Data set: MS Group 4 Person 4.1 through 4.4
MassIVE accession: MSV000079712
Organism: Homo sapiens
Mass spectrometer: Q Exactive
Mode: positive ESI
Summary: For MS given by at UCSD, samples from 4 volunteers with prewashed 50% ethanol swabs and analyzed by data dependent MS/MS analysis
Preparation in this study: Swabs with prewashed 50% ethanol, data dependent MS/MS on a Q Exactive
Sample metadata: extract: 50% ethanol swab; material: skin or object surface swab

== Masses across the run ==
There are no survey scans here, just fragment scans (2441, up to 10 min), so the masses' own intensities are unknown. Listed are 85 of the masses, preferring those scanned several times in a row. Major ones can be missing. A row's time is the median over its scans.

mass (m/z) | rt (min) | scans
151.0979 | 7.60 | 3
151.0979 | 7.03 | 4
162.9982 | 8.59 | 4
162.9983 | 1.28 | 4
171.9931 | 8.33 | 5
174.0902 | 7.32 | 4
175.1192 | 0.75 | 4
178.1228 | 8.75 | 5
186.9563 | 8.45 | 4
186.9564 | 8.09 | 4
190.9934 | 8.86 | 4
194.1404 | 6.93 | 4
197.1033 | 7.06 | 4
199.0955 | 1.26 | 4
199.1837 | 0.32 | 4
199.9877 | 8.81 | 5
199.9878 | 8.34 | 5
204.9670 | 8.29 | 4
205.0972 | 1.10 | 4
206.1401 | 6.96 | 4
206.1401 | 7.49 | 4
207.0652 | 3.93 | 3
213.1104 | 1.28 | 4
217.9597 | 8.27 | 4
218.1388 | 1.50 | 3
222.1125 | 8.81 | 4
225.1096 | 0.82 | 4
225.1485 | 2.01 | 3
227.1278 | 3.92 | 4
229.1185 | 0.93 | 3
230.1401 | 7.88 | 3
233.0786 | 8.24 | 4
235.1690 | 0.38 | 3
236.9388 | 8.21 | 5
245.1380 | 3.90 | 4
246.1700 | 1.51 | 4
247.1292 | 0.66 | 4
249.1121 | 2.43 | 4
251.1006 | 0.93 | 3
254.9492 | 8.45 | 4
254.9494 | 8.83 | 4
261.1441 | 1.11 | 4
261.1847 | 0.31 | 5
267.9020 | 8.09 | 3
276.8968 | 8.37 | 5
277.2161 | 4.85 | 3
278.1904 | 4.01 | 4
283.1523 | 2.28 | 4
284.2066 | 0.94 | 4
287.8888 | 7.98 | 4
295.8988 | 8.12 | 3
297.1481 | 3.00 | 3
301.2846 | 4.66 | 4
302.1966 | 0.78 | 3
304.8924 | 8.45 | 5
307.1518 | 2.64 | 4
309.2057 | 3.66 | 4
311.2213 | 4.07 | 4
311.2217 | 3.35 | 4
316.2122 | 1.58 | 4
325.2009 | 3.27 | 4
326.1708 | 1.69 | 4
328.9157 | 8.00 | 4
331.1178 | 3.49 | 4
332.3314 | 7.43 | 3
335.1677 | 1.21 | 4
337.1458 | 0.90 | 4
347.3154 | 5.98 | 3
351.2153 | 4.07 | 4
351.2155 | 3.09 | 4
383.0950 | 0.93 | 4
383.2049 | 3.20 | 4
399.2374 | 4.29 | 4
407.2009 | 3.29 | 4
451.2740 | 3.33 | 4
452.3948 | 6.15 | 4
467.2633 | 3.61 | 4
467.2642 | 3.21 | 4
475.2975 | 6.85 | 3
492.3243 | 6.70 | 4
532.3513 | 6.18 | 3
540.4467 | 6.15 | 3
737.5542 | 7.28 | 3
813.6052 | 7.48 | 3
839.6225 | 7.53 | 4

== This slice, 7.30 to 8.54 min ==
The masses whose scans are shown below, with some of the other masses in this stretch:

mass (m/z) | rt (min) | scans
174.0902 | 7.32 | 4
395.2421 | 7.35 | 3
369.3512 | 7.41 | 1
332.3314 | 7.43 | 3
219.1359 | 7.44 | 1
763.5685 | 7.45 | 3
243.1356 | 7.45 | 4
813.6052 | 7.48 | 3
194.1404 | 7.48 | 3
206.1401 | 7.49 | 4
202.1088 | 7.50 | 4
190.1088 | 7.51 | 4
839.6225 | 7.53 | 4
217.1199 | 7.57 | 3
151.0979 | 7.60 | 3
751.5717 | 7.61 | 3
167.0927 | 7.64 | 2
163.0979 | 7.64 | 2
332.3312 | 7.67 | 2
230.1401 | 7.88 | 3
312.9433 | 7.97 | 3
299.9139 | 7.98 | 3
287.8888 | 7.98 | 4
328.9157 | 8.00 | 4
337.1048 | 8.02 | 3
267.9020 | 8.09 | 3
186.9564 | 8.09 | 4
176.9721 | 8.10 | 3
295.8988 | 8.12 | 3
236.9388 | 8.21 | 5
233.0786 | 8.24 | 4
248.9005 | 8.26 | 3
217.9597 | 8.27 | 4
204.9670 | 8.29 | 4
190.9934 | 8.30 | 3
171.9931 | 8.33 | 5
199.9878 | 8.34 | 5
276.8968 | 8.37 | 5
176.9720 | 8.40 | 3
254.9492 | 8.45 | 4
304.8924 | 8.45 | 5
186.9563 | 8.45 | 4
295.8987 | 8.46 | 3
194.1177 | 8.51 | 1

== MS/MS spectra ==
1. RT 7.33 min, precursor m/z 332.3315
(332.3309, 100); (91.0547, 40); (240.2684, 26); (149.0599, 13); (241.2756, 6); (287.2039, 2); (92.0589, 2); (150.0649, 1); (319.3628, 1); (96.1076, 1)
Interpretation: The ion is C23H42N+. Confidence 1.00. Class: Benzene and substituted derivatives.
Annotated peaks:
- 91.0547: C7H7+
- 240.2684: C16H34N+ loss of C7H8
- 332.3309: C23H42N+ (precursor)

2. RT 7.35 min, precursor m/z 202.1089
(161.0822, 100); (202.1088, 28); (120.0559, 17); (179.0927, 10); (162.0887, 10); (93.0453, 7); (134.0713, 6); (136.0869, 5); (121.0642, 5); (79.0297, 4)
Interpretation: The ion is C10H12N5+. Confidence 0.99.
Annotated peaks:
- 79.0297: C4H3N2+
- 93.0453: C5H5N2+
- 120.0559: C6H6N3+ loss of C4H6N2
- 134.0713: C7H8N3+ loss of C3H4N2
- 136.0869: C7H10N3+ loss of C3H2N2
- 161.0822: C8H9N4+ loss of C2H3N
- 202.1088: C10H12N5+ (precursor)

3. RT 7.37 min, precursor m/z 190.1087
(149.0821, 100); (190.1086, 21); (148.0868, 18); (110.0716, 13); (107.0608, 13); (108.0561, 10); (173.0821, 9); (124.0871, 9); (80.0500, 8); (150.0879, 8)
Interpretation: The ion is C9H12N5+. Confidence 0.97.
Annotated peaks:
- 80.0500: C5H6N+
- 107.0608: C6H7N2+ loss of C3H5N3
- 108.0561: C5H6N3+ loss of C4H6N2
- 110.0716: C5H8N3+ loss of C4H4N2
- 124.0871: C6H10N3+ loss of C3H2N2
- 148.0868: C8H10N3+ loss of CH2N2
- 149.0821: C7H9N4+ loss of C2H3N
- 173.0821: C9H9N4+ loss of NH3
- 190.1086: C9H12N5+ (precursor)

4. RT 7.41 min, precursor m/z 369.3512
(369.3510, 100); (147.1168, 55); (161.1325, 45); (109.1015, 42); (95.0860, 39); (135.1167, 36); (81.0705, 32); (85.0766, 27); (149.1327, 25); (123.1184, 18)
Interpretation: The ion is C27H45+. Confidence 1.00. Class: Steroids and steroid derivatives.
Annotated peaks:
- 81.0705: C6H9+
- 95.0860: C7H11+
- 109.1015: C8H13+
- 135.1167: C10H15+
- 147.1168: C11H15+
- 149.1327: C11H17+
- 161.1325: C12H17+
- 369.3510: C27H45+ (precursor)

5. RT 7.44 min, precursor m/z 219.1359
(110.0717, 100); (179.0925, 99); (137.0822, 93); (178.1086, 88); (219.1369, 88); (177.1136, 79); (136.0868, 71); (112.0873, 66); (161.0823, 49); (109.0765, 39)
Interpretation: The ion is C10H15N6+. Confidence 0.97.
Annotated peaks:
- 109.0765: C6H9N2+
- 110.0717: C5H8N3+
- 112.0873: C5H10N3+
- 136.0868: C7H10N3+ loss of C3H5N3
- 137.0822: C6H9N4+ loss of C4H6N2
- 161.0823: C8H9N4+ loss of C2H6N2
- 178.1086: C8H12N5+ loss of C2H3N
- 219.1369: C10H15N6+ (precursor)

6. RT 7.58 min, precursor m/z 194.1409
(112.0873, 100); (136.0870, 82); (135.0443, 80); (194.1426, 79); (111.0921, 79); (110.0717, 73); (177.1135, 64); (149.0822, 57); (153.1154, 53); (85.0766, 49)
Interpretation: The ion is C9H16N5+. Confidence 0.99.
Annotated peaks:
- 85.0766: C4H9N2+
- 110.0717: C5H8N3+ loss of C4H8N2
- 111.0921: C6H11N2+ loss of C3H5N3
- 112.0873: C5H10N3+ loss of C4H6N2
- 136.0870: C7H10N3+ loss of C2H6N2
- 149.0822: C7H9N4+ loss of C2H7N
- 194.1426: C9H16N5+ (precursor)

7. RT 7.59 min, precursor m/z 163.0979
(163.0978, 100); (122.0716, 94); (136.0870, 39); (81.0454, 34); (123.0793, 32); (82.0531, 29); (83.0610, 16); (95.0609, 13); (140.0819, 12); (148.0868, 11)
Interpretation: The ion is C8H11N4+. Confidence 1.00.
Annotated peaks:
- 81.0454: C4H5N2+ loss of C4H6N2
- 83.0610: C4H7N2+ loss of C4H4N2
- 95.0609: C5H7N2+ loss of C3H4N2
- 122.0716: C6H8N3+ loss of C2H3N
- 123.0793: C6H9N3+•
- 136.0870: C7H10N3+ loss of HCN
- 163.0978: C8H11N4+ (precursor)

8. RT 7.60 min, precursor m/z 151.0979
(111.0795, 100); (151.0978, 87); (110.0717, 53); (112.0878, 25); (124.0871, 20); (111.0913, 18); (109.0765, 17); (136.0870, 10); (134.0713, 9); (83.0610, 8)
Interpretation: The ion is C7H11N4+. Confidence 0.99.
Annotated peaks:
- 83.0610: C4H7N2+ loss of C3H4N2
- 109.0765: C6H9N2+ loss of CH2N2
- 110.0717: C5H8N3+ loss of C2H3N
- 111.0913: C6H11N2+ loss of CN2
- 112.0878: C5H10N3+ loss of C2HN
- 124.0871: C6H10N3+ loss of HCN
- 134.0713: C7H8N3+ loss of NH3
- 151.0978: C7H11N4+ (precursor)

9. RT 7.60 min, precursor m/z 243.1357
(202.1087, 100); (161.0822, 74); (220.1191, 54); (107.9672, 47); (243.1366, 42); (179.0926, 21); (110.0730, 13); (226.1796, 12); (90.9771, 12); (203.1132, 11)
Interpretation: The ion is C12H15N6+. This ion alone may not settle the call. Confidence 0.97.
Annotated peaks:
- 161.0822: C8H9N4+ loss of C4H6N2
- 202.1087: C10H12N5+ loss of C2H3N
- 243.1366: C12H15N6+ (precursor)

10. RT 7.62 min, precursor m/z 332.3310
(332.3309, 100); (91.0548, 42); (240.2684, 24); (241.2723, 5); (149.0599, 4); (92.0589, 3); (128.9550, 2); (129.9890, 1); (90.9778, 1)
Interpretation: The ion is C23H42N+. Confidence 1.00. Class: Benzene and substituted derivatives.
Annotated peaks:
- 91.0548: C7H7+
- 240.2684: C16H34N+ loss of C7H8
- 332.3309: C23H42N+ (precursor)

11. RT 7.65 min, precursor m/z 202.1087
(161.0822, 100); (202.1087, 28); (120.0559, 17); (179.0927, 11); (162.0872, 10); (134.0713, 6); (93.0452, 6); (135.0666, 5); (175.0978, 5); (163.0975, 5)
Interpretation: The ion is C10H12N5+. Confidence 0.99.
Annotated peaks:
- 93.0452: C5H5N2+
- 120.0559: C6H6N3+ loss of C4H6N2
- 134.0713: C7H8N3+ loss of C3H4N2
- 135.0666: C6H7N4+ loss of C4H5N
- 161.0822: C8H9N4+ loss of C2H3N
- 163.0975: C8H11N4+ loss of C2HN
- 175.0978: C9H11N4+ loss of HCN
- 202.1087: C10H12N5+ (precursor)

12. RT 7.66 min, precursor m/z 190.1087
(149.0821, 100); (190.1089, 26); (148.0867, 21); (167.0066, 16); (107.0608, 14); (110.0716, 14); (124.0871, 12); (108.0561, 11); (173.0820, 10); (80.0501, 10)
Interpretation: The ion is C9H12N5+. Confidence 0.97.
Annotated peaks:
- 80.0501: C5H6N+
- 107.0608: C6H7N2+ loss of C3H5N3
- 108.0561: C5H6N3+ loss of C4H6N2
- 110.0716: C5H8N3+ loss of C4H4N2
- 124.0871: C6H10N3+ loss of C3H2N2
- 148.0867: C8H10N3+ loss of CH2N2
- 149.0821: C7H9N4+ loss of C2H3N
- 173.0820: C9H9N4+ loss of NH3
- 190.1089: C9H12N5+ (precursor)

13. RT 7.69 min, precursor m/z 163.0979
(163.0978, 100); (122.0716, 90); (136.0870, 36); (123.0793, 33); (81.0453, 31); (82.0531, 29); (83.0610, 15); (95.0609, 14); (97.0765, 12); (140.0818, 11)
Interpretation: The ion is C8H11N4+. Confidence 1.00.
Annotated peaks:
- 81.0453: C4H5N2+ loss of C4H6N2
- 83.0610: C4H7N2+ loss of C4H4N2
- 95.0609: C5H7N2+ loss of C3H4N2
- 97.0765: C5H9N2+ loss of C3H2N2
- 122.0716: C6H8N3+ loss of C2H3N
- 123.0793: C6H9N3+•
- 136.0870: C7H10N3+ loss of HCN
- 163.0978: C8H11N4+ (precursor)

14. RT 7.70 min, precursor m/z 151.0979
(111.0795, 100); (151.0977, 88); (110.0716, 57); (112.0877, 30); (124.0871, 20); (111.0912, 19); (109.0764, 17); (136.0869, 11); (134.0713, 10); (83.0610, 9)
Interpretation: The ion is C7H11N4+. Confidence 0.99.
Annotated peaks:
- 83.0610: C4H7N2+ loss of C3H4N2
- 109.0764: C6H9N2+ loss of CH2N2
- 110.0716: C5H8N3+ loss of C2H3N
- 111.0912: C6H11N2+ loss of CN2
- 112.0877: C5H10N3+ loss of C2HN
- 124.0871: C6H10N3+ loss of HCN
- 134.0713: C7H8N3+ loss of NH3
- 151.0977: C7H11N4+ (precursor)

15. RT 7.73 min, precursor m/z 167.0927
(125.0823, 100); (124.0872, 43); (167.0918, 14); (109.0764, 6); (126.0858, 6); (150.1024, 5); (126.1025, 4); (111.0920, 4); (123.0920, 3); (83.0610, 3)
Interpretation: Likely formula C7H10N4O ([M+H]+, ion C7H11N4O+). Confidence 0.94. Class: Organonitrogen compounds.
Annotated peaks:
- 109.0764: C6H9N2+ loss of CH2N2O
- 124.0872: C6H10N3+ loss of HNCO
- 125.0823: C5H9N4+ loss of C2H2O
- 167.0918: C7H11N4O+ (precursor)
Structure candidates for C7H10N4O [M+H]+, most likely first:
- CC(=O)Nc1nc(C)nc(C)n1 (in silico), p=0.06
- CC(=O)Nc1nnc(C)c(C)n1 (in silico), p=0.05
- N-[6-(methylamino)pyrimidin-4-yl]acetamide, CNc1cc(NC(C)=O)ncn1, p=0.04
- none of these, p=0.85

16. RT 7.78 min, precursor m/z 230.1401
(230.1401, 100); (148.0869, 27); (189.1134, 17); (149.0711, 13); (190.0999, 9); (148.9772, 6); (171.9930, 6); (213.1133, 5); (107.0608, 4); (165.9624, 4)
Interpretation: The ion is C12H16N5+. Confidence 0.94.
Annotated peaks:
- 107.0608: C6H7N2+
- 148.0869: C8H10N3+ loss of C4H6N2
- 189.1134: C10H13N4+ loss of C2H3N
- 213.1133: C12H13N4+ loss of NH3
- 230.1401: C12H16N5+ (precursor)

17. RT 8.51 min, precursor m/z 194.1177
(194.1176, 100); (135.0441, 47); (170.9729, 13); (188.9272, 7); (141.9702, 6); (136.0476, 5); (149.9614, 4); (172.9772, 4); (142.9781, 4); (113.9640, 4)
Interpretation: The ion is C11H16NO2+. Confidence 0.90.
Annotated peaks:
- 135.0441: C8H7O2+ loss of C3H9N
- 194.1176: C11H16NO2+ (precursor)

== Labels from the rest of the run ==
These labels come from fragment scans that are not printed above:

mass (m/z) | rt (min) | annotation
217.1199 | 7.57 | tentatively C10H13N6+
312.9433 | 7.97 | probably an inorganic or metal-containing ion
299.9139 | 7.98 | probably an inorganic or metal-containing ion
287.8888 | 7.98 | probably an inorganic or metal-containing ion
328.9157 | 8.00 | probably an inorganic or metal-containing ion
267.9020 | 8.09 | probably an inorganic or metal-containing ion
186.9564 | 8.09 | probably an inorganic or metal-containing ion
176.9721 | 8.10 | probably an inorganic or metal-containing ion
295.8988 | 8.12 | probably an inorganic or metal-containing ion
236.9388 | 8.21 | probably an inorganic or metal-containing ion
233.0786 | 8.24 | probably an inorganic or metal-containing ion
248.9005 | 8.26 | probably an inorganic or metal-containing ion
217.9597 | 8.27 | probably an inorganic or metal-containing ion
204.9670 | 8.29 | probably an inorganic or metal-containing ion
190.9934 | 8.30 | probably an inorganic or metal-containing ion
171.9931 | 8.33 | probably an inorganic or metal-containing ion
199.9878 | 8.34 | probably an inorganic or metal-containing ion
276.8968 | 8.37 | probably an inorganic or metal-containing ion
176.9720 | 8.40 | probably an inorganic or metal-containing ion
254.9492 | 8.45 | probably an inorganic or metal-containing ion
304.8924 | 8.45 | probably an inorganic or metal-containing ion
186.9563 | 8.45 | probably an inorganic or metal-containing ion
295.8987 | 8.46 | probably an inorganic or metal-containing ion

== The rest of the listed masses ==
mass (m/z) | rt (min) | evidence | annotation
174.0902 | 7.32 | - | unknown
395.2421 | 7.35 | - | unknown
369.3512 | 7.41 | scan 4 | C27H45+
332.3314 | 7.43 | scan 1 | C23H42N+
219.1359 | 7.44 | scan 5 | C10H15N6+
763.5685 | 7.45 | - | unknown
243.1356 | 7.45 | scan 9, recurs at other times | probably C12H15N6+ (perhaps background, or a peak's tail)
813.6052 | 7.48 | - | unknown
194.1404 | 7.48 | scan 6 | C9H16N5+
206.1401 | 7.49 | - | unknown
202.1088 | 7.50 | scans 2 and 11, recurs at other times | C10H12N5+ (perhaps background, or a peak's tail)
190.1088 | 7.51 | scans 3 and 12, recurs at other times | C9H12N5+ (perhaps background, or a peak's tail)
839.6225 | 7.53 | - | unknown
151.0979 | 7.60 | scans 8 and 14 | C7H11N4+
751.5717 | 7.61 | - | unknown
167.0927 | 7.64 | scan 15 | probably C7H10N4O [M+H]+
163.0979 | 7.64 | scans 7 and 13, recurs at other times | C8H11N4+ (perhaps background, or a peak's tail)
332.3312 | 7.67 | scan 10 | C23H42N+
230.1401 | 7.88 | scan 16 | C12H16N5+
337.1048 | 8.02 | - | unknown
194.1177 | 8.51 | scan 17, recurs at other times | C11H16NO2+ (perhaps background, or a peak's tail)